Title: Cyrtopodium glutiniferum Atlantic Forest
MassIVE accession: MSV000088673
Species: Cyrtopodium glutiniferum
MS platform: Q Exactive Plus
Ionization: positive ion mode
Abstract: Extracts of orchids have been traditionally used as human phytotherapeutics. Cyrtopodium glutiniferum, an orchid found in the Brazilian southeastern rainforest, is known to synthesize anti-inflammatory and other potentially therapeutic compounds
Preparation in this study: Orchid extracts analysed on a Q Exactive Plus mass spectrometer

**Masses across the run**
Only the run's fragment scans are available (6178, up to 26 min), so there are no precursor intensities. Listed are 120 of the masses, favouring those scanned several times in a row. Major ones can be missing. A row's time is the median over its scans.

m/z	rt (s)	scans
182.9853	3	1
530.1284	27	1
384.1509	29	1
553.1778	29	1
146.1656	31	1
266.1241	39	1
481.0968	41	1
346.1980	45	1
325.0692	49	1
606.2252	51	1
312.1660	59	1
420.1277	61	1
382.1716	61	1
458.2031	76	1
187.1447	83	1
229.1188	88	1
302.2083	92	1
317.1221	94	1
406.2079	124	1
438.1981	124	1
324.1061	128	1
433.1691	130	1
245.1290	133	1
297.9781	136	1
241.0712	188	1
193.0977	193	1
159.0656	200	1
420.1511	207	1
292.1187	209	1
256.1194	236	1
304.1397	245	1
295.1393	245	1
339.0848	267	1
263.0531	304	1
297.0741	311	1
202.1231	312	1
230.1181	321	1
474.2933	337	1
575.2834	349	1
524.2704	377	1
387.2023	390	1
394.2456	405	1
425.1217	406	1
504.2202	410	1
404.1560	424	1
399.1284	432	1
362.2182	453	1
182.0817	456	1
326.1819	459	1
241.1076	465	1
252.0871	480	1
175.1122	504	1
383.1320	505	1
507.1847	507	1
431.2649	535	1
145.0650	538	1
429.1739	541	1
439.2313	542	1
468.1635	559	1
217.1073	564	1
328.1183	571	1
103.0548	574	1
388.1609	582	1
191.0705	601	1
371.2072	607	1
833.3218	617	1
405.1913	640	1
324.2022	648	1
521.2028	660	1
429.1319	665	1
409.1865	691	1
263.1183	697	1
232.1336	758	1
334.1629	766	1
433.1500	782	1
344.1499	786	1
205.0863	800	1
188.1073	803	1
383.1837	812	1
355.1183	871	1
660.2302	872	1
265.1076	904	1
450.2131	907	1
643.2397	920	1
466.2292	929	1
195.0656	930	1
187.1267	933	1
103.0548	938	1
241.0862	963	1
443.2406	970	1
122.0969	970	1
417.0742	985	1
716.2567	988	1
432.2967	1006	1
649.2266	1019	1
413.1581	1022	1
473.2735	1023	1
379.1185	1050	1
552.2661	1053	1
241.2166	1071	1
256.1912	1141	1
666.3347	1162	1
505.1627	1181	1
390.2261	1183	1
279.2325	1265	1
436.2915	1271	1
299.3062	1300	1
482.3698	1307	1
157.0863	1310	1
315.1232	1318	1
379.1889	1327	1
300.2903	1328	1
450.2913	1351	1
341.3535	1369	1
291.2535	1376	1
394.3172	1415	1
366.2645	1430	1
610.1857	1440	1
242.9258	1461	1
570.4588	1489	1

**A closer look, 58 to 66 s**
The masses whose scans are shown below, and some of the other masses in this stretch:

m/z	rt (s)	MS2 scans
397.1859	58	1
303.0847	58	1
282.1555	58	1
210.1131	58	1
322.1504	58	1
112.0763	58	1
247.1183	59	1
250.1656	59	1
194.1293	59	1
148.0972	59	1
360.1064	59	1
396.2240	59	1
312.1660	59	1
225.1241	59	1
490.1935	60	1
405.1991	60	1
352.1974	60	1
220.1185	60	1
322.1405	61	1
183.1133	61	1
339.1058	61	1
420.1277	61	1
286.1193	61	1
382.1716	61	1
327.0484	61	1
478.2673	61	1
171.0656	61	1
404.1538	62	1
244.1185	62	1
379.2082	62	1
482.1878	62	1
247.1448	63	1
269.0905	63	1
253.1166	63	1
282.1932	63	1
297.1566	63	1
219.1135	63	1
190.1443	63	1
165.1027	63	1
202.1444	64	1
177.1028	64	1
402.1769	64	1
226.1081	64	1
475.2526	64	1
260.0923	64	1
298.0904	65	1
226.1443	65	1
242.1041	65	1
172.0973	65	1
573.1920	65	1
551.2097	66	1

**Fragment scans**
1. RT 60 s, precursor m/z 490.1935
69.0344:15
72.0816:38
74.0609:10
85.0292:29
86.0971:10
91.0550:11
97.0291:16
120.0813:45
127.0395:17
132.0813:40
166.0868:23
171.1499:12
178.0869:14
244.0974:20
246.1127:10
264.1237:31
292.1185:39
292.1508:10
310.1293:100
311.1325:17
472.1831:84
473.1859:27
Likely formula C21H31NO12 ([M+H]+, ion C21H32NO12+).
Peaks:
69.0344 C4H5O+
72.0816 C4H10N+
74.0609 C3H8NO+
85.0292 C4H5O2+
86.0971 C5H12N+
91.0550 C7H7+
97.0291 C5H5O2+
120.0813 C8H10N+
127.0395 C6H7O3+
132.0813 C9H10N+
166.0868 C9H12NO2+
178.0869 C10H12NO2+
244.0974 C14H14NO3+
264.1237 C14H18NO4+
310.1293 C15H20NO6+ (C6H12O6 lost)
472.1831 C21H30NO11+ (H2O lost)
Possible structures for C21H31NO12 [M+H]+ (probability):
O=C(O)C(Cc1ccccc1)NCC1(O)OCC(O)C(OC2OC(CO)C(O)C(O)C2O)C1O (0.19)
O=C(O)C(Cc1ccccc1)NCC1(O)OC(CO)C(OC2OC(CO)C(O)C(O)C2O)C1O (in silico) (0.05)
something else (0.76)

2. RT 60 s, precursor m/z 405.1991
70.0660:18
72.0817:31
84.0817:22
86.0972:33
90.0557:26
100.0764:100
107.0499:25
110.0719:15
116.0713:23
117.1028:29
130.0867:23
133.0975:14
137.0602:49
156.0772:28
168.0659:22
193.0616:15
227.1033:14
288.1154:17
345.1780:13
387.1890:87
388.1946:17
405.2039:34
Tentatively CC(=O)NCCCNC(=O)CC(O)(CC(=O)NCCCN(O)C(C)=O)C(=O)O or a related isomer (C16H28N4O8, [M+H]+).
Peaks:
70.0660 C4H8N+
72.0817 C4H10N+
84.0817 C5H10N+
86.0972 C5H12N+
90.0557 C3H8NO2+
100.0764 C5H10NO+
107.0499 C7H7O+
110.0719 C5H8N3+
116.0713 C5H10NO2+
117.1028 C5H13N2O+
130.0867 C6H12NO2+
133.0975 C5H13N2O2+
137.0602 C8H9O2+
156.0772 C6H10N3O2+
168.0659 C8H10NO3+
193.0616 C9H9N2O3+
227.1033 C10H15N2O4+ (C6H14N2O4 lost)
345.1780 C14H25N4O6+ (C2H4O2 lost)
387.1890 C16H27N4O7+ (H2O lost)
405.2039 C16H29N4O8+ precursor
Possible structures for C16H28N4O8 [M+H]+ (probability):
CC(=O)NCCCNC(=O)CC(O)(CC(=O)NCCCN(O)C(C)=O)C(=O)O (0.31)
something else (0.69)

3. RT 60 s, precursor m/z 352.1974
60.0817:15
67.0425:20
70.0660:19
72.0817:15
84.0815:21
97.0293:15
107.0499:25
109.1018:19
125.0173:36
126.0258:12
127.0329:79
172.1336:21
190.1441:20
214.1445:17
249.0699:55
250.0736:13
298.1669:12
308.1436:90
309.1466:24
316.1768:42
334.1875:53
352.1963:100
Losses from the precursor: H2O to 334.1875, 2 H2O to 316.1768, C6H10O5 to 190.1441, C6H12O6 to 172.1336. Small ions: 109.1018 C8H13+, 107.0499 C7H7O+, 97.0293 C5H5O2+, 84.0815 C5H10N+.

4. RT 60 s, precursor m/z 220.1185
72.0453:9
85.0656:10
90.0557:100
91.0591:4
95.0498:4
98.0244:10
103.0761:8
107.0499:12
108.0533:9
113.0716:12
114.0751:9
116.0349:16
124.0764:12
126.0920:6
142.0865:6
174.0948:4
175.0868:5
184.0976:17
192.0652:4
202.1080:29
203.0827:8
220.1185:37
Composition C9H18NO5+; not identified further.
Peaks:
72.0453 C3H6NO+ (C6H12O4 lost)
85.0656 C5H9O+ (C4H9NO4 lost)
90.0557 C3H8NO2+ (C6H10O3 lost)
98.0244 C4H4NO2+
103.0761 C5H11O2+ (C4H7NO3 lost)
107.0499 C7H7O+
116.0349 C4H6NO3+ (C5H12O2 lost)
124.0764 C7H10NO+
126.0920 C7H12NO+ (C2H6O4 lost)
142.0865 C7H12NO2+ (C2H6O3 lost)
184.0976 C9H14NO3+ (2 H2O lost)
202.1080 C9H16NO4+ (H2O lost)
220.1185 C9H18NO5+ precursor

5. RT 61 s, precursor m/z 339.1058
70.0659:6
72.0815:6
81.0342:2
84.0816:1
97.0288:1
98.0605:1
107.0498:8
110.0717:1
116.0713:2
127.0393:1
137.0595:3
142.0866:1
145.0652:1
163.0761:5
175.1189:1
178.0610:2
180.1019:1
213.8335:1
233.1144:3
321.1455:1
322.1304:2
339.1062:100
Small ions: 145.0652 C10H9O+, 142.0866 C7H12NO2+, 127.0393 C6H7O3+, 116.0713 C5H10NO2+, 110.0717 C5H8N3+, 107.0498 C7H7O+, 98.0605 C5H8NO+, 97.0288 C5H5O2+, 84.0816 C5H10N+, 81.0342 C5H5O+, 72.0815 C4H10N+, 70.0659 C4H8N+.

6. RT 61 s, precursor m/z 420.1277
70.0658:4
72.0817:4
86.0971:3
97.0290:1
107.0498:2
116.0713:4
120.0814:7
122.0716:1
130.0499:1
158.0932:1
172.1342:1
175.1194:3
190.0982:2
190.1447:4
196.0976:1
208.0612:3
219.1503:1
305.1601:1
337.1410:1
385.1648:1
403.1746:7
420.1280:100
Tentatively CC(C)(COC1OC(CO)C(O)C(O)C1O)C(O)C(=O)NCCC(=O)O or a related isomer (C15H27NO10, [M+K]+). This ion alone may not settle the call.
Peaks:
70.0658 C4H8N+
72.0817 C4H10N+
86.0971 C5H12N+
97.0290 C5H5O2+
107.0498 C7H7O+
116.0713 C5H10NO2+
120.0814 C8H10N+
130.0499 C5H8NO3+
172.1342 C9H18NO2+
190.1447 C9H20NO3+
196.0976 C10H14NO3+
208.0612 C10H10NO4+
420.1280 C15H27KNO10+ precursor

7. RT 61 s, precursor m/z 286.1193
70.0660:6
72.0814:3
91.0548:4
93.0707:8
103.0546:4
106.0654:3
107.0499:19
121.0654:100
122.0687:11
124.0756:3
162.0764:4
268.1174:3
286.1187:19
Ion formula probably C15H16N3O3+.
Peaks:
70.0660 C4H8N+
93.0707 C7H9+ (C8H7N3O3 lost)
107.0499 C7H7O+ (C8H9N3O2 lost)
121.0654 C8H9O+ (C7H7N3O2 lost)
286.1187 C15H16N3O3+ precursor

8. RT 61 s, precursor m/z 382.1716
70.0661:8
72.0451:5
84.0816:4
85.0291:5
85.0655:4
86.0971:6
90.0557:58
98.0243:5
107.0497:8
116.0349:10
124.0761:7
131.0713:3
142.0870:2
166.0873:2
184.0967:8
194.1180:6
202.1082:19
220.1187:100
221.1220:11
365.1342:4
Appears at about the same time as scan 6, and together they fit one molecule, C15H27NO10, as [M+K]+ there and [M+H]+ here. Tentatively CC(C)(COC1OC(CO)C(O)C(O)C1O)C(O)C(=O)NCCC(=O)O or a related isomer (C15H27NO10, [M+H]+).
Peaks:
70.0661 C4H8N+
72.0451 C3H6NO+
84.0816 C5H10N+
85.0291 C4H5O2+
86.0971 C5H12N+
90.0557 C3H8NO2+
98.0243 C4H4NO2+
107.0497 C7H7O+
116.0349 C4H6NO3+
124.0761 C7H10NO+
194.1180 C11H16NO2+
202.1082 C9H16NO4+ (C6H12O6 lost)
220.1187 C9H18NO5+ (C6H10O5 lost)
Possible structures for C15H27NO10 [M+H]+ (probability):
CC(C)(COC1OC(CO)C(O)C(O)C1O)C(O)C(=O)NCCC(=O)O (0.22)
something else (0.78)

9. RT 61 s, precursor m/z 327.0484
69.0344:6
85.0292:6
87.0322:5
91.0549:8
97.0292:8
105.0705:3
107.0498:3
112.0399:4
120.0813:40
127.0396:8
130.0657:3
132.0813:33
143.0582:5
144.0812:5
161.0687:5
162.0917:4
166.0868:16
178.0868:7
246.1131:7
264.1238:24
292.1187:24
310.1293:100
Small ions: 127.0396 C6H7O3+, 120.0813 C8H10N+, 97.0292 C5H5O2+, 91.0549 C7H7+, 85.0292 C4H5O2+, 69.0344 C4H5O+.

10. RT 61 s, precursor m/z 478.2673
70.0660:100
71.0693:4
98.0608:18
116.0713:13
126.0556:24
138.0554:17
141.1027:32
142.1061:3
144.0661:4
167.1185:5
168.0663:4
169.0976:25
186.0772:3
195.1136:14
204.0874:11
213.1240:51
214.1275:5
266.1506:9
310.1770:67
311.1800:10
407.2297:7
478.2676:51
Tentatively CC(N)C(=O)N1CCCC1C(=O)N1CCCC1C(=O)N1CCCC1C(=O)N1CCCC1C(=O)O or a related isomer (C23H35N5O6, [M+H]+).
Peaks:
70.0660 C4H8N+
98.0608 C5H8NO+
116.0713 C5H10NO2+
126.0556 C6H8NO2+
138.0554 C7H8NO2+
141.1027 C7H13N2O+
144.0661 C6H10NO3+
167.1185 C9H15N2O+
169.0976 C8H13N2O2+
195.1136 C10H15N2O2+
204.0874 C8H14NO5+
213.1240 C10H17N2O3+
266.1506 C13H20N3O3+
310.1770 C15H24N3O4+ (C8H12N2O2 lost)
478.2676 C23H36N5O6+ precursor
Possible structures for C23H35N5O6 [M+H]+ (probability):
CC(N)C(=O)N1CCCC1C(=O)N1CCCC1C(=O)N1CCCC1C(=O)N1CCCC1C(=O)O (0.43)
something else (0.57)

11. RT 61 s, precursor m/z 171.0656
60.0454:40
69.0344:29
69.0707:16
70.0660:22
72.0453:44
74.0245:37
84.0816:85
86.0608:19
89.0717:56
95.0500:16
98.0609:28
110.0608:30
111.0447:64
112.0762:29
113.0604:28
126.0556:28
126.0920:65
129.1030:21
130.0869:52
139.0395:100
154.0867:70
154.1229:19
Losses from the precursor: CH4O to 139.0395, C2H4O2 to 111.0447. Small ions: 139.0395 C7H7O3+, 126.0556 C6H8NO2+, 113.0604 C6H9O2+, 111.0447 C6H7O2+, 110.0608 C6H8NO+, 98.0609 C5H8NO+, 95.0500 C6H7O+, 89.0717 C3H9N2O+, 69.0707 C5H9+.

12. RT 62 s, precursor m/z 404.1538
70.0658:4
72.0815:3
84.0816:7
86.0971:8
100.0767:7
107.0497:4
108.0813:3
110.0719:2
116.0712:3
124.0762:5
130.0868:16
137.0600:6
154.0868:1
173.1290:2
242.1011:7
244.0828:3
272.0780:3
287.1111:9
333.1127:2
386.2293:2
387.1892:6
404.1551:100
Appears at about the same time as scan 6, and the two masses fit one molecule, C15H27NO10, as [M+K]+ there and [M+Na]+ here. Tentatively CC(C)(COC1OC(CO)C(O)C(O)C1O)C(O)C(=O)NCCC(=O)O or a related isomer (C15H27NO10, [M+Na]+). Likely class: Fatty Acyls. This ion alone may not settle the call.
Peaks:
70.0658 C4H8N+
72.0815 C4H10N+
84.0816 C5H10N+
86.0971 C5H12N+
100.0767 C5H10NO+
107.0497 C7H7O+
108.0813 C7H10N+
116.0712 C5H10NO2+
124.0762 C7H10NO+
130.0868 C6H12NO2+
137.0600 C8H9O2+
154.0868 C8H12NO2+
242.1011 C9H17NNaO5+ (C6H10O5 lost)
244.0828 C10H14NO6+
287.1111 C11H20NaO7+ (C4H7NO3 lost)
404.1551 C15H27NNaO10+ precursor

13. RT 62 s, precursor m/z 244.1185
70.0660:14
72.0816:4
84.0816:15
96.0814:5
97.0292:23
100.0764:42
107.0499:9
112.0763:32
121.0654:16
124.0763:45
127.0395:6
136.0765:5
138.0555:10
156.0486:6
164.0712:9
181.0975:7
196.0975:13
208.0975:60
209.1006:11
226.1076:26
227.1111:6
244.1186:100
Composition C11H18NO5+; not identified further.
Peaks:
70.0660 C4H8N+ (C7H10O5 lost)
72.0816 C4H10N+ (C7H8O5 lost)
84.0816 C5H10N+ (C6H8O5 lost)
96.0814 C6H10N+ (C5H8O5 lost)
97.0292 C5H5O2+ (C6H13NO3 lost)
100.0764 C5H10NO+ (C6H8O4 lost)
107.0499 C7H7O+ (C4H11NO4 lost)
112.0763 C6H10NO+ (C5H8O4 lost)
121.0654 C8H9O+ (C3H9NO4 lost)
124.0763 C7H10NO+ (C4H8O4 lost)
127.0395 C6H7O3+ (C5H11NO2 lost)
136.0765 C8H10NO+ (C3H8O4 lost)
138.0555 C7H8NO2+ (C4H10O3 lost)
164.0712 C9H10NO2+
196.0975 C10H14NO3+ (CH4O2 lost)
208.0975 C11H14NO3+ (2 H2O lost)
244.1186 C11H18NO5+ precursor

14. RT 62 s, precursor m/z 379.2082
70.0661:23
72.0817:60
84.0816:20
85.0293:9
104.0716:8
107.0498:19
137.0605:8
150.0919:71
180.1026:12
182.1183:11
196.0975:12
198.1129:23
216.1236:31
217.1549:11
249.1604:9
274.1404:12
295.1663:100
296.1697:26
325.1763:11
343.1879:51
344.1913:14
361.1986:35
Likely formula C16H30N2O8 ([M+H]+, ion C16H31N2O8+).
Peaks:
70.0661 C4H8N+
72.0817 C4H10N+
84.0816 C5H10N+
85.0293 C4H5O2+
104.0716 C4H10NO2+
107.0498 C7H7O+
137.0605 C8H9O2+
150.0919 C9H12NO+
180.1026 C10H14NO2+
182.1183 C10H16NO2+ (C6H15NO6 lost)
196.0975 C10H14NO3+
198.1129 C10H16NO3+ (C6H15NO5 lost)
216.1236 C10H18NO4+ (C6H13NO4 lost)
217.1549 C10H21N2O3+ (C6H10O5 lost)
249.1604 C14H21N2O2+
295.1663 C15H23N2O4+
343.1879 C16H27N2O6+ (2 H2O lost)
361.1986 C16H29N2O7+ (H2O lost)
Possible structures for C16H30N2O8 [M+H]+ (probability):
CC(C)C(NC(=O)C(NCC(=O)C(O)C(O)C(O)CO)C(C)C)C(=O)O (in silico) (0.12)
CC(C)C(NC(=O)C(NCC1(O)OC(CO)C(O)C1O)C(C)C)C(=O)O (in silico) (0.04)
something else (0.84)

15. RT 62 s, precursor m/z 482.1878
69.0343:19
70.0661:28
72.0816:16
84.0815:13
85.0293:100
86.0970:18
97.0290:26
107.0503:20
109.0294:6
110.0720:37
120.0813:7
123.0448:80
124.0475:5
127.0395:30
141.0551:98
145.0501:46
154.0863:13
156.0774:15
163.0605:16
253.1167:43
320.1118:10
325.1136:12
Composition C19H32NO13+; not identified further.
Peaks:
69.0343 C4H5O+
85.0293 C4H5O2+
97.0290 C5H5O2+
107.0503 C7H7O+
109.0294 C6H5O2+
123.0448 C7H7O2+
127.0395 C6H7O3+
141.0551 C7H9O3+
145.0501 C6H9O4+
154.0863 C8H12NO2+
163.0605 C6H11O5+

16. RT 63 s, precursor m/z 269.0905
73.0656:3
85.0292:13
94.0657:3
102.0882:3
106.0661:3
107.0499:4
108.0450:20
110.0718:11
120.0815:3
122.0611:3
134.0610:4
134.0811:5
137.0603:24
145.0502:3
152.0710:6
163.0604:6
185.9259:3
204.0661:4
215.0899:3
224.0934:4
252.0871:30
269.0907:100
Ion formula probably C10H18KN2O4+. This ion alone may not settle the call.
Peaks:
73.0656 C4H9O+ (C6H9KN2O3 lost)
85.0292 C4H5O2+ (C6H13KN2O2 lost)
94.0657 C6H8N+ (C4H10KNO4 lost)
106.0661 C7H8N+
107.0499 C7H7O+
108.0450 C6H6NO+
120.0815 C8H10N+
122.0611 C7H8NO+
134.0610 C8H8NO+
134.0811 C5H12NO3+ (C5H6KNO lost)
137.0603 C8H9O2+
145.0502 C6H9O4+ (C4H9KN2 lost)
152.0710 C8H10NO2+
204.0661 C9H13KN2O+•
269.0907 C10H18KN2O4+ precursor

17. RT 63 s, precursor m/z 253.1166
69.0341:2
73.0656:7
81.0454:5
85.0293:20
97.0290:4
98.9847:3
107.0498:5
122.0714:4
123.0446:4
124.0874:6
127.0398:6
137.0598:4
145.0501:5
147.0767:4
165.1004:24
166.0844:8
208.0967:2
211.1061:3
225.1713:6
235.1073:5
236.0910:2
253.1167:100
Losses from the precursor: H2O to 235.1073, C2H2O to 211.1061. Small ions: 145.0501 C6H9O4+, 127.0398 C6H7O3+, 124.0874 C6H10N3+, 97.0290 C5H5O2+, 85.0293 C4H5O2+, 81.0454 C4H5N2+, 73.0656 C4H9O+, 69.0341 C4H5O+. Ranked ion formulas (unconfirmed): C10H18N2NaO4+ 0.11.

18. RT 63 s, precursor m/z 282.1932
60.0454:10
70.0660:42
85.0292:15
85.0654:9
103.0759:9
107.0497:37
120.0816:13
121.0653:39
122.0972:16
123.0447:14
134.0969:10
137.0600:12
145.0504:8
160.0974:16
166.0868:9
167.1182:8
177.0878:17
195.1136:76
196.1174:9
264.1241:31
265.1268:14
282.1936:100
Small ions: 134.0969 C9H12N+, 122.0972 C8H12N+, 120.0816 C8H10N+, 103.0759 C5H11O2+.

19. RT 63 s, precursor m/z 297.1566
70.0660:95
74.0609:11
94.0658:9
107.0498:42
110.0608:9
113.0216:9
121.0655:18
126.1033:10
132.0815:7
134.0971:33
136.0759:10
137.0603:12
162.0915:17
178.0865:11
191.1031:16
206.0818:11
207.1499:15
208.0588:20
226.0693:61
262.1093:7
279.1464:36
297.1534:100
Losses from the precursor: H2O to 279.1464. Small ions: 134.0971 C9H12N+, 132.0815 C9H10N+, 126.1033 C6H12N3+, 121.0655 C8H9O+, 110.0608 C6H8NO+, 107.0498 C7H7O+, 94.0658 C6H8N+, 74.0609 C3H8NO+.

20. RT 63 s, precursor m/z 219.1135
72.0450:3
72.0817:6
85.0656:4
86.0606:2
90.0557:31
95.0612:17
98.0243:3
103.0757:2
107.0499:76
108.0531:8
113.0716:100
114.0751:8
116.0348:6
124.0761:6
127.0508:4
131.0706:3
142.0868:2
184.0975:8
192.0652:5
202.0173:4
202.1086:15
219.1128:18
Likely formula C12H14N2O2 ([M+H]+, ion C12H15N2O2+).
Peaks:
72.0817 C4H10N+ (C8H5NO2 lost)
90.0557 C3H8NO2+ (C9H7N lost)
95.0612 C5H7N2+ (C7H8O2 lost)
107.0499 C7H7O+ (C5H8N2O lost)
113.0716 C5H9N2O+ (C7H6O lost)
124.0761 C7H10NO+ (C5H5NO lost)
127.0508 C5H7N2O2+ (C7H8 lost)
219.1128 C12H15N2O2+ precursor

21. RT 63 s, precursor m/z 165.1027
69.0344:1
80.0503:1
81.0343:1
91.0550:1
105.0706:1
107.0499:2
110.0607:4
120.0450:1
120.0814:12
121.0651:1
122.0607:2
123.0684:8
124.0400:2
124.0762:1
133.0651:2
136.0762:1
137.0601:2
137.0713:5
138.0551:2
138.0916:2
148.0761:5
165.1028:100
Composition C9H13N2O+; not identified further.
Peaks:
69.0344 C4H5O+ (C5H8N2 lost)
80.0503 C5H6N+ (C4H7NO lost)
81.0343 C5H5O+ (C4H8N2 lost)
91.0550 C7H7+ (C2H6N2O lost)
105.0706 C8H9+ (CH4N2O lost)
107.0499 C7H7O+ (C2H6N2 lost)
110.0607 C6H8NO+ (C3H5N lost)
120.0450 C7H6NO+ (C2H7N lost)
120.0814 C8H10N+ (CH3NO lost)
121.0651 C8H9O+ (CH4N2 lost)
122.0607 C7H8NO+ (C2H5N lost)
123.0684 C7H9NO+•
124.0762 C7H10NO+ (C2H3N lost)
136.0762 C8H10NO+ (CH3N lost)
137.0713 C7H9N2O+ (C2H4 lost)
138.0916 C8H12NO+ (HCN lost)
148.0761 C9H10NO+ (NH3 lost)
165.1028 C9H13N2O+ precursor

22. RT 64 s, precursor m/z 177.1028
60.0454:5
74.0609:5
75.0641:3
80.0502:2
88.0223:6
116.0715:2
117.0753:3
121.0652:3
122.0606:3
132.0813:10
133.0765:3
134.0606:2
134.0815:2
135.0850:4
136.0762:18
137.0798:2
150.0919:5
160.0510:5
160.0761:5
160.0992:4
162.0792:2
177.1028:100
Composition C10H13N2O+; not identified further.
Peaks:
60.0454 C2H6NO+ (C8H7N lost)
74.0609 C3H8NO+ (C7H5N lost)
80.0502 C5H6N+ (C5H7NO lost)
121.0652 C8H9O+ (C2H4N2 lost)
122.0606 C7H8NO+ (C3H5N lost)
132.0813 C9H10N+ (CH3NO lost)
133.0765 C8H9N2+ (C2H4O lost)
134.0606 C8H8NO+ (C2H5N lost)
136.0762 C8H10NO+ (C2H3N lost)
150.0919 C9H12NO+ (HCN lost)
160.0761 C10H10NO+ (NH3 lost)
162.0792 C9H10N2O+•
177.1028 C10H13N2O+ precursor

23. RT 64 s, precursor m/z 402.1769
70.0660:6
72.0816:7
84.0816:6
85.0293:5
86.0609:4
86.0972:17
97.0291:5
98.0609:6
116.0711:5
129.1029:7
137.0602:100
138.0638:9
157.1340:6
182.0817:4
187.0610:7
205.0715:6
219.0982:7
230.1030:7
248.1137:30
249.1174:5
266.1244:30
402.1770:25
Likely formula C18H27NO9 ([M+H]+, ion C18H28NO9+).
Peaks:
70.0660 C4H8N+
72.0816 C4H10N+
84.0816 C5H10N+
85.0293 C4H5O2+
86.0609 C4H8NO+
86.0972 C5H12N+
97.0291 C5H5O2+
98.0609 C5H8NO+
116.0711 C5H10NO2+
137.0602 C8H9O2+
182.0817 C9H12NO3+
187.0610 C8H11O5+
205.0715 C8H13O6+ (C10H15NO3 lost)
230.1030 C10H16NO5+ (C8H12O4 lost)
248.1137 C10H18NO6+ (C8H10O3 lost)
266.1244 C10H20NO7+ (C8H8O2 lost)
402.1770 C18H28NO9+ precursor

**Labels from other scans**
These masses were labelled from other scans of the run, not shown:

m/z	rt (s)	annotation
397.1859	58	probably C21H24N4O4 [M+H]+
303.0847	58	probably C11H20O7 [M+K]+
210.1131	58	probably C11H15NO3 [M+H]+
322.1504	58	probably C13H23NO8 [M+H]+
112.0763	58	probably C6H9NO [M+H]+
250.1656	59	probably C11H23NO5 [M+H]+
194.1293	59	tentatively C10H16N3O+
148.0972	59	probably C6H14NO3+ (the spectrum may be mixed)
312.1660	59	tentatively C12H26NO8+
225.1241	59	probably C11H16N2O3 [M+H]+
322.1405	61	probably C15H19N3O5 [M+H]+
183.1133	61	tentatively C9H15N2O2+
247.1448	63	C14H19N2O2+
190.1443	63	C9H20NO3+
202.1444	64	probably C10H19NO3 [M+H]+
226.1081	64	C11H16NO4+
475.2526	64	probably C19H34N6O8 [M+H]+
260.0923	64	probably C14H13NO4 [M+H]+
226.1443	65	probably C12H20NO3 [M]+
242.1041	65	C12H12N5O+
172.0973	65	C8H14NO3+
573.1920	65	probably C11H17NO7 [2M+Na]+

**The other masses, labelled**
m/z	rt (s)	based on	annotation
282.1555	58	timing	probably [M+NH4]+ of the molecule that gives 303.0847 (C11H20O7)
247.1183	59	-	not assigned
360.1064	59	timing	probably [M+K]+ of the molecule that gives 322.1504 (C13H23NO8)
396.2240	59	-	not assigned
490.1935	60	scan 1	probably C21H31NO12 [M+H]+
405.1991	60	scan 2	tentatively CC(=O)NCCCNC(=O)CC(O)(CC(=O)NCCCN(O)C(C)=O)C(=O)O or an isomer, C16H28N4O8 [M+H]+
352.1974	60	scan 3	not assigned
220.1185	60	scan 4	C9H18NO5+
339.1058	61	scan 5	not assigned
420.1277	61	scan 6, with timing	probably [M+K]+ of the molecule that gives 382.1716 (C15H27NO10)
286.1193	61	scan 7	tentatively C15H16N3O3+
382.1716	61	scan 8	tentatively CC(C)(COC1OC(CO)C(O)C(O)C1O)C(O)C(=O)NCCC(=O)O or an isomer, C15H27NO10 [M+H]+
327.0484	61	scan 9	not assigned
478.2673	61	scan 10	tentatively CC(N)C(=O)N1CCCC1C(=O)N1CCCC1C(=O)N1CCCC1C(=O)N1CCCC1C(=O)O or an isomer, C23H35N5O6 [M+H]+
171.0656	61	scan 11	not assigned
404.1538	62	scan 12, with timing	probably [M+Na]+ of the molecule that gives 382.1716 (C15H27NO10)
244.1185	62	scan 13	C11H18NO5+
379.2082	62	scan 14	probably C16H30N2O8 [M+H]+
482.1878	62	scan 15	C19H32NO13+
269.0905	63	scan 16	tentatively C10H18KN2O4+
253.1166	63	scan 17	not assigned
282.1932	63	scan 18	not assigned
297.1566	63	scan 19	not assigned
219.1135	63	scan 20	probably C12H14N2O2 [M+H]+
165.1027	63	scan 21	C9H13N2O+
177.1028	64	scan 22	C10H13N2O+
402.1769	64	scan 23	probably C18H27NO9 [M+H]+
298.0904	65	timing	probably [M+Na]+ of the molecule that gives 573.1920 (C11H17NO7)
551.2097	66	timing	probably [2M+H]+ of the molecule that gives 573.1920 (C11H17NO7)

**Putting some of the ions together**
- At 58 s, 2 masses probably come from one molecule, C11H20O7: 303.0847 [M+K]+ and 282.1555 [M+NH4]+.
- At 58 s, 2 masses probably come from one molecule, C13H23NO8: 322.1504 [M+H]+ and 360.1064 [M+K]+.
- At 61 s, 3 masses probably come from one molecule, tentatively CC(C)(COC1OC(CO)C(O)C(O)C1O)C(O)C(=O)NCCC(=O)O or an isomer (C15H27NO10): 382.1716 [M+H]+, 404.1538 [M+Na]+ and 420.1277 [M+K]+.
- At 65 s, 3 masses probably come from one molecule, C11H17NO7: 573.1920 [2M+Na]+, 298.0904 [M+Na]+ and 551.2097 [2M+H]+.